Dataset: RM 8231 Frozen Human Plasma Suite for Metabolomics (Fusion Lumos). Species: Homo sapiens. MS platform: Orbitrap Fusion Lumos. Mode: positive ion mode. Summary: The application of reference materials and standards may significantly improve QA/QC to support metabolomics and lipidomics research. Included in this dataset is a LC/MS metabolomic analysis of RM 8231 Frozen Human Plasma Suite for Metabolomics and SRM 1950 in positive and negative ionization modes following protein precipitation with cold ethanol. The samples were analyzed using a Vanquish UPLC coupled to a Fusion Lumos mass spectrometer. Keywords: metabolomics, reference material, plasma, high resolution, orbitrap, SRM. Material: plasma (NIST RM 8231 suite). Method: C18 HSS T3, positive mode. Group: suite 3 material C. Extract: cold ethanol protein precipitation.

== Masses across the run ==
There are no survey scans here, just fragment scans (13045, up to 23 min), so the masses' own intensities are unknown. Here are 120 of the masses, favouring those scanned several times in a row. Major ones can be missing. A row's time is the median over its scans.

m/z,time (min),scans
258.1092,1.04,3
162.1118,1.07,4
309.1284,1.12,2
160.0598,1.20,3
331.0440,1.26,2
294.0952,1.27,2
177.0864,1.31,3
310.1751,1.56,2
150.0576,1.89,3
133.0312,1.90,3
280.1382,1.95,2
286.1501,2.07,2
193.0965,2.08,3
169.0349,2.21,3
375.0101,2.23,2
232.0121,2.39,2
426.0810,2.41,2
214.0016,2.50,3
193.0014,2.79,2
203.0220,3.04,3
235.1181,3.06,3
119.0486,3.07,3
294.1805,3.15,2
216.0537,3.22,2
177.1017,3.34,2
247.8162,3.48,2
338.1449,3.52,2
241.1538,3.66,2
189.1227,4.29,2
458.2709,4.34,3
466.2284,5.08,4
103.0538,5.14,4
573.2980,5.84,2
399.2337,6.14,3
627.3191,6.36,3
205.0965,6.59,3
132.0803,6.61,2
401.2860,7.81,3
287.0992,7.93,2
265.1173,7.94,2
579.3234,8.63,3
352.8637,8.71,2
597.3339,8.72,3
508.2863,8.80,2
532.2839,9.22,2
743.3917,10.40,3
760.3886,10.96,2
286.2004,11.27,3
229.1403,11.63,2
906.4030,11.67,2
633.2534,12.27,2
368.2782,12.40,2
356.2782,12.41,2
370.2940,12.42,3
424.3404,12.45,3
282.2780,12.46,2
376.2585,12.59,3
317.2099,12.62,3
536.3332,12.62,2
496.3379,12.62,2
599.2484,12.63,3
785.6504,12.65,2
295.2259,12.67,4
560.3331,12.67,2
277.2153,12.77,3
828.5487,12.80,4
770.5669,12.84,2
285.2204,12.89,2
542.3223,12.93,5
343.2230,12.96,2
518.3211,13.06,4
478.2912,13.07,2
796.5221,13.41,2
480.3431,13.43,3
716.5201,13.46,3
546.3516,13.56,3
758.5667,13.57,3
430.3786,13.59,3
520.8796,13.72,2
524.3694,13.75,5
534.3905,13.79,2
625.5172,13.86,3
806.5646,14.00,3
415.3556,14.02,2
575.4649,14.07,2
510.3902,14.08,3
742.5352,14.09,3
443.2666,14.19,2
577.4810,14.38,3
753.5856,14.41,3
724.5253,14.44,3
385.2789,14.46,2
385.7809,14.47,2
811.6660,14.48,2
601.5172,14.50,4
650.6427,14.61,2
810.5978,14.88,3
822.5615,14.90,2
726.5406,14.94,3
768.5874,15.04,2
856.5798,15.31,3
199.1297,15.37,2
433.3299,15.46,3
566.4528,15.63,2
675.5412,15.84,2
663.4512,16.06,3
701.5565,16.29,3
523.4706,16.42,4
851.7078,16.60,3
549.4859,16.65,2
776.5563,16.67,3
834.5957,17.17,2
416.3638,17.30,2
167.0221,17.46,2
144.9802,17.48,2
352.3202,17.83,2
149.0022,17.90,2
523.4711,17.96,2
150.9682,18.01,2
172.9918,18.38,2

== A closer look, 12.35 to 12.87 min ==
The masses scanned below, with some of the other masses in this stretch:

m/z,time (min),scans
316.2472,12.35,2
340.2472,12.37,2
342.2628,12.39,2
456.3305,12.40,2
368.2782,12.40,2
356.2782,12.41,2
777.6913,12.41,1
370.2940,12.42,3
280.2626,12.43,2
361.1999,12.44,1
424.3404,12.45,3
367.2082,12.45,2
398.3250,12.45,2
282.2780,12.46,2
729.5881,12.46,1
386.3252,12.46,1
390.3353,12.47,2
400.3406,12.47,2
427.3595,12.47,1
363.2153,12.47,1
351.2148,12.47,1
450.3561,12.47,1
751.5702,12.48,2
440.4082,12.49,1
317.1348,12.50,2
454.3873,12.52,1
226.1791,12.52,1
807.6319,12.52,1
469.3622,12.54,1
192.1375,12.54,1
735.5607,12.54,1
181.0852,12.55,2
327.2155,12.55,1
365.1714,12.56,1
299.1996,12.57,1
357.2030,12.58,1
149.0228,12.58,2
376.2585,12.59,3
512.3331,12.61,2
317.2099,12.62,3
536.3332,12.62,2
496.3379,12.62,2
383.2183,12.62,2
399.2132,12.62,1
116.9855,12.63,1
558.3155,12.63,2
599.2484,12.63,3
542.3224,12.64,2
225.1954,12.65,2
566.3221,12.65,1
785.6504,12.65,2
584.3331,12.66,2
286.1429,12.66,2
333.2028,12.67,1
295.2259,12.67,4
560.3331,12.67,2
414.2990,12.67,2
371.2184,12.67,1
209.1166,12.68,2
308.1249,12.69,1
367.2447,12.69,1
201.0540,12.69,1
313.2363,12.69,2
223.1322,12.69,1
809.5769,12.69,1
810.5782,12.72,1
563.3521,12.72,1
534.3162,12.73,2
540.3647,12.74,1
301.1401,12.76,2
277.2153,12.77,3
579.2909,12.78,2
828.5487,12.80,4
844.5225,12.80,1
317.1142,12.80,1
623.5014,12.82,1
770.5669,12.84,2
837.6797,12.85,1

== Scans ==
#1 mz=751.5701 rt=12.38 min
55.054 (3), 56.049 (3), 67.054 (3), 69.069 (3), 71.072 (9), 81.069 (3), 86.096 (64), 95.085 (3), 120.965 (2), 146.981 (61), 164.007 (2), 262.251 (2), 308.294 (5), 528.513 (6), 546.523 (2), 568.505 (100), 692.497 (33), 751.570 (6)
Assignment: C41H81N2NaO6P+; most likely C41H81N2O6P as [M+Na]+. No structure assigned. Confidence 0.97.
Peaks:
86.096: C5H12N+
146.981: C2H5NaO4P+
568.505: C38H66NO2+
692.497: C38H72NNaO6P+ (C3H9N lost)
751.570: precursor

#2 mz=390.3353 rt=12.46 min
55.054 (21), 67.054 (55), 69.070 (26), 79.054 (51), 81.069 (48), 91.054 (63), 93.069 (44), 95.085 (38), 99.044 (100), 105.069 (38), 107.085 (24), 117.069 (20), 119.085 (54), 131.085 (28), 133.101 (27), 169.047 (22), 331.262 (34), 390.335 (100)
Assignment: Likely the lipid FA 20:4 ester of choline (C25H44NO2, [M]+). Confidence 0.72.
Peaks:
55.054: C4H7+
67.054: C5H7+
69.070: C5H9+
79.054: C6H7+
81.069: C6H9+
91.054: C7H7+
93.069: C7H9+
95.085: C7H11+
99.044: C5H7O2+
105.069: C8H9+
107.085: C8H11+
117.069: C9H9+
119.085: C9H11+
131.085: C10H11+
133.101: C10H13+
390.335: precursor

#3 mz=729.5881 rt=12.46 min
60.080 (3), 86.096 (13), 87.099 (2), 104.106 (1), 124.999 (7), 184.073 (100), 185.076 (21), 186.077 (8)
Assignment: Comes out with scan 1, and the two masses fit one molecule, C41H81N2O6P, as [M+Na]+ there and [M+H]+ here. sphingomyelin; SM 36:2;O2; C41H81N2O6P; [M+H]+.
Peaks:
86.096: C5H12N+
124.999: C2H6O4P+
184.073: C5H15NO4P+

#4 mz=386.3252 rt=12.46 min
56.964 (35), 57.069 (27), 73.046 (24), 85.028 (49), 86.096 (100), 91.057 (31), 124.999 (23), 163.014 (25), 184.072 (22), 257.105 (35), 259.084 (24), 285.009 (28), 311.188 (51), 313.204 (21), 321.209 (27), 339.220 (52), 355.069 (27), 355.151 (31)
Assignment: Ion formula C22H44NO4+; adduct and structure open. Some main peaks are unassigned, so the spectrum may be mixed.

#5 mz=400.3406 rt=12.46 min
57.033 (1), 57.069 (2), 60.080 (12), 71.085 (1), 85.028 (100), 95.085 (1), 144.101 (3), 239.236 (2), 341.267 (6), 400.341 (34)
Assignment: Ion formula C23H46NO4+; adduct and structure open. Confidence 1.00. Class: Fatty Acyls.
Peaks:
60.080: C3H10N+
85.028: C4H5O2+
341.267: C20H37O4+ (C3H9N lost)
400.341: precursor

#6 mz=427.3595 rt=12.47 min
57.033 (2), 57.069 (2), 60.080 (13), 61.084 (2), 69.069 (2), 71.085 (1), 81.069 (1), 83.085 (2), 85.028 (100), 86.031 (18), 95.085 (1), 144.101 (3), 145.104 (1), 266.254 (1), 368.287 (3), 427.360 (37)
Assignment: Ion formula C25H48NO4+; adduct and structure open. The selected precursor is its M+1 isotope peak. Confidence 0.97.

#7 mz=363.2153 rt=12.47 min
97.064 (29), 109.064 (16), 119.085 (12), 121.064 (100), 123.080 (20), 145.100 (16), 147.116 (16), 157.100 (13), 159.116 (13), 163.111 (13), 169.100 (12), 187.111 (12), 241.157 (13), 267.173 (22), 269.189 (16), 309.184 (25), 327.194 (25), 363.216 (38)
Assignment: C21H30O5, seen as [M+H]+. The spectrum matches Hydrocortisone, CC12CCC(=O)C=C1CCC1C2C(O)CC2(C)C1CCC2(O)C(=O)CO (MSI level 2).
Peaks:
97.064: C6H9O+
109.064: C7H9O+
119.085: C9H11+
121.064: C8H9O+
123.080: C8H11O+
145.100: C11H13+
147.116: C11H15+
157.100: C12H13+
159.116: C12H15+
163.111: C11H15O+
169.100: C13H13+
187.111: C13H15O+
241.157: C17H21O+
267.173: C19H23O+
269.189: C19H25O+ (C2H6O4 lost)
309.184: C21H25O2+ (3 H2O lost)
327.194: C21H27O3+ (2 H2O lost)
363.216: precursor

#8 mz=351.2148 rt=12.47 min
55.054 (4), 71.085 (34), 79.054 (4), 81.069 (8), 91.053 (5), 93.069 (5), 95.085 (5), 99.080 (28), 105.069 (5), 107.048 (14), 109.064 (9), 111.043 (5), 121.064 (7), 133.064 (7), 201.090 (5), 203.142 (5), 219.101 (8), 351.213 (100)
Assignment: Ion formula C20H31O5+; adduct and structure open. Confidence 1.00.
Peaks:
55.054: C4H7+
71.085: C5H11+
79.054: C6H7+
81.069: C6H9+
91.053: C7H7+
93.069: C7H9+
95.085: C7H11+
99.080: C6H11O+
105.069: C8H9+
107.048: C7H7O+
109.064: C7H9O+
111.043: C6H7O2+
121.064: C8H9O+
133.064: C9H9O+
203.142: C14H19O+
219.101: C13H15O3+
351.213: precursor

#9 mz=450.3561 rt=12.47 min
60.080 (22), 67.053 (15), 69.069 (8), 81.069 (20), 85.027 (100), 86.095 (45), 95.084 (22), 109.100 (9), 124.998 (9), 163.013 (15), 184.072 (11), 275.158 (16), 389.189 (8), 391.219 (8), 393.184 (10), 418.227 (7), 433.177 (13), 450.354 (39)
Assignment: Ion formula C27H48NO4+; adduct and structure open. Confidence 0.90.
Peaks:
60.080: C3H10N+
67.053: C5H7+
69.069: C5H9+
81.069: C6H9+
85.027: C4H5O2+
86.095: C5H12N+
95.084: C7H11+
109.100: C8H13+
450.354: precursor

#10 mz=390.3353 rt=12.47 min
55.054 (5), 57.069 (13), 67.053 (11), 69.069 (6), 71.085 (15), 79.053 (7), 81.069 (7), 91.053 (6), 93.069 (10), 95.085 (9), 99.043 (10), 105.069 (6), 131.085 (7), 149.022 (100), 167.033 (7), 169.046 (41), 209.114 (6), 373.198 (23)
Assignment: Ion formula probably C25H44NO2+. This scan alone may not settle the call. Some main peaks are unassigned, so the spectrum may be mixed.

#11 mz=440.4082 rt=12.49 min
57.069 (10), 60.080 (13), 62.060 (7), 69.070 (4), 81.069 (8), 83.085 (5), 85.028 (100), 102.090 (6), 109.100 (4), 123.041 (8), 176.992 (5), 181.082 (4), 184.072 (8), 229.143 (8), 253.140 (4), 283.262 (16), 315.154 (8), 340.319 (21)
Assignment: Ion formula probably C27H54NO3+. Confidence 0.81.
Peaks:
57.069: C4H9+
60.080: C3H10N+
62.060: C2H8NO+
69.070: C5H9+
81.069: C6H9+
83.085: C6H11+
85.028: C4H5O2+
102.090: C5H12NO+
109.100: C8H13+
283.262: C18H35O2+
340.319: C21H42NO2+

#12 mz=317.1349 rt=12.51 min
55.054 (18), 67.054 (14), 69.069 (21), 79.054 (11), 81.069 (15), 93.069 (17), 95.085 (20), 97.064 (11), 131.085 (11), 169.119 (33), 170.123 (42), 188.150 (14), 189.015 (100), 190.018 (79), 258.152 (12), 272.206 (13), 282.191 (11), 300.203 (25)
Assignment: Tentatively Mono(2-ethyl-5-hydroxyhexyl)phthalate, CCC(CCC(C)O)COC(=O)c1ccccc1C(=O)O or a related isomer (C16H22O5, [M+Na]+). Confidence 0.69.
Possible structures for C16H22O5 [M+Na]+ (probability):
Mono(2-ethyl-5-hydroxyhexyl)phthalate, CCC(CCC(C)O)COC(=O)c1ccccc1C(=O)O 46%
something else 54%
Peaks:
55.054: C4H7+
67.054: C5H7+
69.069: C5H9+
79.054: C6H7+
81.069: C6H9+
93.069: C7H9+
95.085: C7H11+
97.064: C6H9O+
131.085: C10H11+
169.119: C8H18NaO2+
189.015: C8H6NaO4+

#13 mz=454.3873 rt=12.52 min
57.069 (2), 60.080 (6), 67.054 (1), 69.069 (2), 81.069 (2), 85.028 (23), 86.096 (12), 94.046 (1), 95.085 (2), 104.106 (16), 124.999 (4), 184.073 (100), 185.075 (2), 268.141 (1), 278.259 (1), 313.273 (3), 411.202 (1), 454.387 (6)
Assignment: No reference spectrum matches. No formula scored well. By mass alone: 104.106 C5H14NO+, 86.096 C5H12N+, 85.028 C4H5O2+, 60.080 C3H10N+. Possible markers: 104.106 (choline), 85.028 (the acylcarnitine marker).

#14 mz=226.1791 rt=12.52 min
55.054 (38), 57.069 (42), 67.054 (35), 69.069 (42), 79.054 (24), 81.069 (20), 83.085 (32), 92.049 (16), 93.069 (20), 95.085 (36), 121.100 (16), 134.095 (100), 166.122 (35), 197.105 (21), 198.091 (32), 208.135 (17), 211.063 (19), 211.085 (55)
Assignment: Ion formula C13H24NO2+; adduct and structure open. This scan alone may not settle the call. Confidence 0.94.
Peaks:
55.054: C4H7+
57.069: C4H9+
67.054: C5H7+
69.069: C5H9+
79.054: C6H7+
81.069: C6H9+
83.085: C6H11+
92.049: C6H6N+
93.069: C7H9+
95.085: C7H11+
121.100: C9H13+
166.122: C10H16NO+ (C3H8O lost)

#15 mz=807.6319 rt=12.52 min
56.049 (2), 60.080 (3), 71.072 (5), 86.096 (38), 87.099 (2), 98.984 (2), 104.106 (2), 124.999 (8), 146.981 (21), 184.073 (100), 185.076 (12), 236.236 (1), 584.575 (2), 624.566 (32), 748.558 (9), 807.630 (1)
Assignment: Ion formula probably C45H89N2NaO6P+. Confidence 0.77.
Peaks:
86.096: C5H12N+
146.981: C2H5NaO4P+
748.558: C42H80NNaO6P+ (C3H9N lost)
807.630: precursor

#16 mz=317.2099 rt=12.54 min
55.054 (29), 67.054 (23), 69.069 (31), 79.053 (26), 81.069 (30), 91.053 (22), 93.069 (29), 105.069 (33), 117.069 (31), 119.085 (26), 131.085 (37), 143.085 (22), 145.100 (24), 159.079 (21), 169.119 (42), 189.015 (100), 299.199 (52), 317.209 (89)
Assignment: Ion formula C20H29O3+; adduct and structure open. Confidence 1.00.
Possible structures (probability):
15-deoxy-PGJ2, CCCCCC=CC=C1C(=O)C=CC1CC=CCCCC(=O)O as [M+H]+ 9%
prostaglandin J2, CCCCCC(O)C=CC1=C(C=CCCCCC(=O)O)CCC1=O as [M+H-H2O]+ 9%
CCCCCC=CC=C1C(=O)CCC1C=CC(O)CCCC(=O)O as [M+H-H2O]+ 8%
something else 74%
Peaks:
55.054: C4H7+
67.054: C5H7+
69.069: C5H9+
79.053: C6H7+
81.069: C6H9+
91.053: C7H7+
93.069: C7H9+
105.069: C8H9+
117.069: C9H9+
119.085: C9H11+
131.085: C10H11+
143.085: C11H11+
145.100: C11H13+
159.079: C11H11O+
299.199: C20H27O2+ (H2O lost)
317.209: precursor

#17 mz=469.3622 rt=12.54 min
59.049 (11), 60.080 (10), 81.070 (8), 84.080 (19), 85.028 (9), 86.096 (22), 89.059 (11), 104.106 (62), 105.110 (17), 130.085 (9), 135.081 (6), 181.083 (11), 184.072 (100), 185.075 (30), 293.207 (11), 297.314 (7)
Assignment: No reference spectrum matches. No formula scored well. By mass alone: 130.085 C6H12NO2+, 104.106 C5H14NO+, 89.059 C4H9O2+, 86.096 C5H12N+, 85.028 C4H5O2+, 84.080 C5H10N+, 81.070 C6H9+, 60.080 C3H10N+, 59.049 C3H7O+. Possible markers: 104.106 (choline), 84.080 (lysine or pipecolate immonium).

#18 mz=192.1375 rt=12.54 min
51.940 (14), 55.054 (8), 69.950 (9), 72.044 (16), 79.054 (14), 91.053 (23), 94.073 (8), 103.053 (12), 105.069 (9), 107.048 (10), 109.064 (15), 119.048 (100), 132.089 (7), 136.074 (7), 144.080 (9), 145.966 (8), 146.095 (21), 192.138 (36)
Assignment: Tentatively DEET, CCN(CC)C(=O)c1cccc(C)c1 (C12H17NO, [M+H]+). Confidence 0.66.
Possible structures for C12H17NO [M+H]+ (probability):
DEET, CCN(CC)C(=O)c1cccc(C)c1 66%
N,N-diethyl-4-methylbenzamide, CCN(CC)C(=O)c1ccc(C)cc1 3%
something else 31%
Peaks:
55.054: C4H7+
72.044: C3H6NO+
79.054: C6H7+
91.053: C7H7+
103.053: C8H7+ (C4H11NO lost)
105.069: C8H9+ (C4H9NO lost)
107.048: C7H7O+ (C5H11N lost)
109.064: C7H9O+ (C5H9N lost)
119.048: C8H7O+ (C4H11N lost)
136.074: C8H10NO+ (C4H8 lost)
144.080: C10H10N+
146.095: C10H12N+ (C2H6O lost)
192.138: precursor

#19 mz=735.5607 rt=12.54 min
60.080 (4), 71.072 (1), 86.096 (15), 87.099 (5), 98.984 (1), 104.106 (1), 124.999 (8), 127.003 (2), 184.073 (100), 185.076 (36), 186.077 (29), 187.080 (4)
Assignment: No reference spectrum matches. Formula candidates: C39H80N2O8P+ 0.11. By mass alone: 86.096 C5H12N+.

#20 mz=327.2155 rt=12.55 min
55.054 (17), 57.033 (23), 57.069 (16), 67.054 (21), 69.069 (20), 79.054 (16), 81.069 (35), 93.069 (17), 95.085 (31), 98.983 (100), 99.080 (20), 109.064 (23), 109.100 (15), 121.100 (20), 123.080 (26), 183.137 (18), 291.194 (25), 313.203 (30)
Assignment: C18H31O5+; most likely C18H30O5 as [M+H]+. No structure assigned. Confidence 0.85.
Peaks:
55.054: C4H7+
57.033: C3H5O+
57.069: C4H9+
67.054: C5H7+
69.069: C5H9+
79.054: C6H7+
81.069: C6H9+
93.069: C7H9+
95.085: C7H11+
99.080: C6H11O+
109.064: C7H9O+
109.100: C8H13+
121.100: C9H13+
123.080: C8H11O+
183.137: C11H19O2+
291.194: C18H27O3+ (2 H2O lost)

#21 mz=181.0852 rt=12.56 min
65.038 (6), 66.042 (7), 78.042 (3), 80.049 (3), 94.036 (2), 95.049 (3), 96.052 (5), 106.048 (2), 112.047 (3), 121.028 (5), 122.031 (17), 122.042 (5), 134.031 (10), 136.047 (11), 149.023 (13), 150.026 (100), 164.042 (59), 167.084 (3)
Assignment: C10H13O3+; most likely C10H12O3 as [M+H]+. No structure assigned. Some main peaks are unassigned, so the spectrum may be mixed.

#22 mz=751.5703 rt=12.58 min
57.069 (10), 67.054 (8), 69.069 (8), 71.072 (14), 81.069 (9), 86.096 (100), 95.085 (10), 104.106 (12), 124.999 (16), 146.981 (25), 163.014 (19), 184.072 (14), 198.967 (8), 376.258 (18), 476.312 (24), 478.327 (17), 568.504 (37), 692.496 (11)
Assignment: Appears at about the same time as scan 3, and together they fit one molecule, C41H81N2O6P, as [M+H]+ there and [M+Na]+ here. So this ion is probably C41H81N2NaO6P+.
Peaks:
57.069: C4H9+
67.054: C5H7+
69.069: C5H9+
81.069: C6H9+
86.096: C5H12N+
95.085: C7H11+
104.106: C5H14NO+
146.981: C2H5NaO4P+
476.312: C24H47NO6P+
478.327: C24H49NO6P+
692.496: C38H72NNaO6P+ (C3H9N lost)

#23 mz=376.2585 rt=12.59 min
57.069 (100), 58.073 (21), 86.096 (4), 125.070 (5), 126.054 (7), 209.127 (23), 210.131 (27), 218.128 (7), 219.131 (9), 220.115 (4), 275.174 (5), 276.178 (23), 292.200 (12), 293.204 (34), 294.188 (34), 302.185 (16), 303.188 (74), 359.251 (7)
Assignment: Tentatively CC(C)(C)C(=O)Nc1cc(NC(=O)C(C)(C)C)cc(NC(=O)C(C)(C)C)c1 (C21H33N3O3, [M+H]+).

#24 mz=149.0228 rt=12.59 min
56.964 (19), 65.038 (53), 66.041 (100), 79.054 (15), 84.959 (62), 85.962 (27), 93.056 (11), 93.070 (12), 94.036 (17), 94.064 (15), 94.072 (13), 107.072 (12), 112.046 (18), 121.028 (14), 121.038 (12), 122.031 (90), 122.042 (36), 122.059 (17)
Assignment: Ion formula C8H5O3+; adduct and structure open. This scan alone may not settle the call. Some main peaks are unassigned, so the spectrum may be mixed.

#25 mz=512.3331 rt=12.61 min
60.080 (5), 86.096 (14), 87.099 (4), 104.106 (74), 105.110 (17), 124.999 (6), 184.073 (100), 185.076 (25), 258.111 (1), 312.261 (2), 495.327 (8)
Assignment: Tentatively the lipid LPC 16:0;O (C24H50NO8P, [M+H]+). Confidence 0.98.
Peaks:
60.080: C3H10N+
86.096: C5H12N+
104.106: C5H14NO+
124.999: C2H6O4P+
184.073: C5H15NO4P+

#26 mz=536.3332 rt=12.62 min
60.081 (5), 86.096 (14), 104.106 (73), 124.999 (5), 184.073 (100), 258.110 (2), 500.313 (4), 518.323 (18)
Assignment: Tentatively the lipid LPC 18:2;O (C26H50NO8P, [M+H]+). Confidence 0.95.
Peaks:
60.081: C3H10N+
86.096: C5H12N+
104.106: C5H14NO+
124.999: C2H6O4P+
184.073: C5H15NO4P+

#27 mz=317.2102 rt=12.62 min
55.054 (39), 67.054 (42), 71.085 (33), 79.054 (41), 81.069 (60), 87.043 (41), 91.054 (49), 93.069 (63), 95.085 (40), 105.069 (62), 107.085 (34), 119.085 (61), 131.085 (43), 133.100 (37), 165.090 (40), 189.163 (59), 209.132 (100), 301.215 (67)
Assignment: Ion formula C20H29O3+; adduct and structure open. Confidence 0.99.
Peaks:
55.054: C4H7+
67.054: C5H7+
71.085: C5H11+
79.054: C6H7+
81.069: C6H9+
87.043: C4H7O2+
91.054: C7H7+
93.069: C7H9+
95.085: C7H11+
105.069: C8H9+
107.085: C8H11+
119.085: C9H11+
131.085: C10H11+
133.100: C10H13+
165.090: C10H13O2+
189.163: C14H21+

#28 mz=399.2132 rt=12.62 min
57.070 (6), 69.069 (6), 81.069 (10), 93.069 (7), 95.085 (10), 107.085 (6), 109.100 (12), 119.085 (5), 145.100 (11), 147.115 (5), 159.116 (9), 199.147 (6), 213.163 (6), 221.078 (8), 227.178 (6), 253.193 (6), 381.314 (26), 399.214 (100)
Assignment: Ion formula probably C22H32NaO5+. Confidence 0.70.
Peaks:
57.070: C4H9+
69.069: C5H9+
81.069: C6H9+
93.069: C7H9+
95.085: C7H11+
107.085: C8H11+
109.100: C8H13+
119.085: C9H11+
145.100: C11H13+
147.115: C11H15+
159.116: C12H15+
199.147: C15H19+
213.163: C16H21+
221.078: C10H14NaO4+
227.178: C17H23+
253.193: C19H25+
399.214: precursor

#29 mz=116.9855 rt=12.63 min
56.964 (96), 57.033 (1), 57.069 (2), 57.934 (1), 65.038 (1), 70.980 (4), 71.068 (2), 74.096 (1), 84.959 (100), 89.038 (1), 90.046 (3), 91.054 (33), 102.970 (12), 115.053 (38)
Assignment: Reads as inorganic or metal-containing ion. Confidence 0.80.

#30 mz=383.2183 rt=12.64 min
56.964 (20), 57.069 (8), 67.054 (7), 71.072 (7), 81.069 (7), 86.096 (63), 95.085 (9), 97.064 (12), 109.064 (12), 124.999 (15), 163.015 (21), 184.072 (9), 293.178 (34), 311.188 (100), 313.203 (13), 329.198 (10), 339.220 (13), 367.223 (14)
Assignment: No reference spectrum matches. No formula scored well. By mass alone: 109.064 C7H9O+, 97.064 C6H9O+, 95.085 C7H11+, 86.096 C5H12N+, 81.069 C6H9+, 67.054 C5H7+, 57.069 C4H9+.

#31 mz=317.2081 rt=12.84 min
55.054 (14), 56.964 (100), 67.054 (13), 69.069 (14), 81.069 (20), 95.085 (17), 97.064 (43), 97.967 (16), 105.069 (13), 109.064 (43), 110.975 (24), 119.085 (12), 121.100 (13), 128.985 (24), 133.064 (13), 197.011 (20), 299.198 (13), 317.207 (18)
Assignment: Ion formula C18H30NaO3+; adduct and structure open. This ion alone may not settle the call. Confidence 0.97.
Peaks:
55.054: C4H7+
67.054: C5H7+
69.069: C5H9+
81.069: C6H9+
95.085: C7H11+
97.064: C6H9O+
105.069: C8H9+
109.064: C7H9O+
119.085: C9H11+
121.100: C9H13+
133.064: C9H9O+
317.207: precursor

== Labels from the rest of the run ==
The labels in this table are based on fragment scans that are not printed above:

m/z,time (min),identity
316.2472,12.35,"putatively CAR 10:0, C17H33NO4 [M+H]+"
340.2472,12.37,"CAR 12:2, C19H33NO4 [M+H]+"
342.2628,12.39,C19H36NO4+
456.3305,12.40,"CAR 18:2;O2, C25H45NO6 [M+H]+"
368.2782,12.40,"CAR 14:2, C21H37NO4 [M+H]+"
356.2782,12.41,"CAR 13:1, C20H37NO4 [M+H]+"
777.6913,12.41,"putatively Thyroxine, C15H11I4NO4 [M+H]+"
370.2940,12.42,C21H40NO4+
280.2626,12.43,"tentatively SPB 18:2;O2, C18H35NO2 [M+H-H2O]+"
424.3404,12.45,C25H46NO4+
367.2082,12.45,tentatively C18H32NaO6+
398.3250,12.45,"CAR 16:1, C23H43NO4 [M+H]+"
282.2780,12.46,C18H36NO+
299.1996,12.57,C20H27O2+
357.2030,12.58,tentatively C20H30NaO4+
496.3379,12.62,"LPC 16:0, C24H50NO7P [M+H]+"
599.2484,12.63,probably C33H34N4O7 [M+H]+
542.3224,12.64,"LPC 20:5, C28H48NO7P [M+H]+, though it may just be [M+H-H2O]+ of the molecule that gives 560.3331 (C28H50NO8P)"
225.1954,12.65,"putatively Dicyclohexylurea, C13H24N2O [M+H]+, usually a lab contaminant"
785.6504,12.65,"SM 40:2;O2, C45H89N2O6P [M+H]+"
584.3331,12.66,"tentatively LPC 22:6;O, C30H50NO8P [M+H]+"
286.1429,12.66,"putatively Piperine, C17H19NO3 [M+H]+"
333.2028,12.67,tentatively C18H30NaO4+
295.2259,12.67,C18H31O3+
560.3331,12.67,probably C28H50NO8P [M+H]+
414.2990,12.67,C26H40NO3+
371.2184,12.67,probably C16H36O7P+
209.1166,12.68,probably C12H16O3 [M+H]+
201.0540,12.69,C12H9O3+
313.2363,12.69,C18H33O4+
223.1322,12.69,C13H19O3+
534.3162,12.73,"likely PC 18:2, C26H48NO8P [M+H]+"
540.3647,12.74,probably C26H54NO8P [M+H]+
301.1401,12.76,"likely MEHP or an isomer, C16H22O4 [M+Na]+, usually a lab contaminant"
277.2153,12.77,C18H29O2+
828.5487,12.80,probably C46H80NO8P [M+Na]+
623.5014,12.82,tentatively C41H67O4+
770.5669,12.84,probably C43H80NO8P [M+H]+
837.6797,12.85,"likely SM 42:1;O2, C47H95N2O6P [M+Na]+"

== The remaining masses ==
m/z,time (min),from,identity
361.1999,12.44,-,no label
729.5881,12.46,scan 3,"SM 36:2;O2, C41H81N2O6P [M+H]+"
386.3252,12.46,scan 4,probably C22H44NO4+ (the spectrum may be mixed)
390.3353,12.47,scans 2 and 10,"likely FA 20:4 ester of choline, C25H44NO2 [M]+"
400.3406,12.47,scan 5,C23H46NO4+
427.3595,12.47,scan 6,perhaps an isotope peak of C25H48NO4+
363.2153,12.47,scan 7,"putatively Hydrocortisone, C21H30O5 [M+H]+"
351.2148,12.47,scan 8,C20H31O5+
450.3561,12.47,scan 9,C27H48NO4+
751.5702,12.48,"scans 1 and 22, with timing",probably [M+Na]+ of the molecule that gives 729.5881 (SM 36:2;O2)
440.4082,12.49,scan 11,tentatively C27H54NO3+
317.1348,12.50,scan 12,"tentatively Mono(2-ethyl-5-hydroxyhexyl)phthalate or an isomer, C16H22O5 [M+Na]+, usually a lab contaminant"
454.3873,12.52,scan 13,no label
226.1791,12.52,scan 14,probably C13H24NO2+
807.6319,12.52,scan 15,tentatively C45H89N2NaO6P+
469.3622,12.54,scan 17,no label
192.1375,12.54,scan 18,"tentatively DEET, C12H17NO [M+H]+"
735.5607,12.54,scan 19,no label
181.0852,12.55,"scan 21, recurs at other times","probably C10H12O3 [M+H]+ (the spectrum may be mixed) (perhaps background, or a peak's tail)"
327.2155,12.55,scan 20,probably C18H30O5 [M+H]+
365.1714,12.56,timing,probably [M+K]+ of the molecule that gives 327.2155 (C18H30O5)
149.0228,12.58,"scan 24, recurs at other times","probably C8H5O3+ (the spectrum may be mixed) (perhaps background, or a peak's tail)"
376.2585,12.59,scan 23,"tentatively CC(C)(C)C(=O)Nc1cc(NC(=O)C(C)(C)C)cc(NC(=O)C(C)(C)C)c1, C21H33N3O3 [M+H]+, usually a lab contaminant"
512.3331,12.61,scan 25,"tentatively LPC 16:0;O, C24H50NO8P [M+H]+"
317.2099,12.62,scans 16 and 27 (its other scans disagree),C20H29O3+
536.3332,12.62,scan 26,"tentatively LPC 18:2;O, C26H50NO8P [M+H]+"
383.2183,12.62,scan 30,no label
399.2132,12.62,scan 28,tentatively C22H32NaO5+
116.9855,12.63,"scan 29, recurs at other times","probably an inorganic or metal-containing ion (perhaps background, or a peak's tail)"
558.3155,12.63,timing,probably [M+Na]+ of the molecule that gives 536.3332 (tentatively LPC 18:2;O)
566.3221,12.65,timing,probably [M+H-H2O]+ of the molecule that gives 584.3331 (tentatively LPC 22:6;O)
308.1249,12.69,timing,probably [M+Na]+ of the molecule that gives 286.1429 (putatively Piperine)
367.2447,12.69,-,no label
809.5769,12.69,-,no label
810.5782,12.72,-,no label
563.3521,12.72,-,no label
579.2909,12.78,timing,"probably [2M+Na]+ of the molecule that gives 301.1401 (likely MEHP or an isomer), usually a lab contaminant"
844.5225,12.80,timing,probably [M+K]+ of the molecule that gives 828.5487 (C46H80NO8P)
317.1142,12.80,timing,"probably [M+K]+ of the molecule that gives 301.1401 (likely MEHP or an isomer), usually a lab contaminant"

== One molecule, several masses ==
- At 12.46 min, 2 masses probably come from one molecule, SM 36:2;O2 (C41H81N2O6P): 729.5881 [M+H]+ and 751.5702 [M+Na]+.
- At 12.55 min, 2 masses probably come from one molecule, C18H30O5: 327.2155 [M+H]+ and 365.1714 [M+K]+.
- At 12.62 min, 2 masses probably come from one molecule, tentatively LPC 18:2;O (C26H50NO8P): 536.3332 [M+H]+ and 558.3155 [M+Na]+.
- At 12.66 min, 2 masses probably come from one molecule, tentatively LPC 22:6;O (C30H50NO8P): 584.3331 [M+H]+ and 566.3221 [M+H-H2O]+.
- At 12.66 min, 2 masses probably come from one molecule, putatively Piperine (C17H19NO3): 286.1429 [M+H]+ and 308.1249 [M+Na]+.
- At 12.76 min, 3 masses probably come from one molecule, likely MEHP or an isomer (C16H22O4), usually a lab contaminant: 301.1401 [M+Na]+, 317.1142 [M+K]+ and 579.2909 [2M+Na]+.
- At 12.80 min, 2 masses probably come from one molecule, C46H80NO8P: 828.5487 [M+Na]+ and 844.5225 [M+K]+.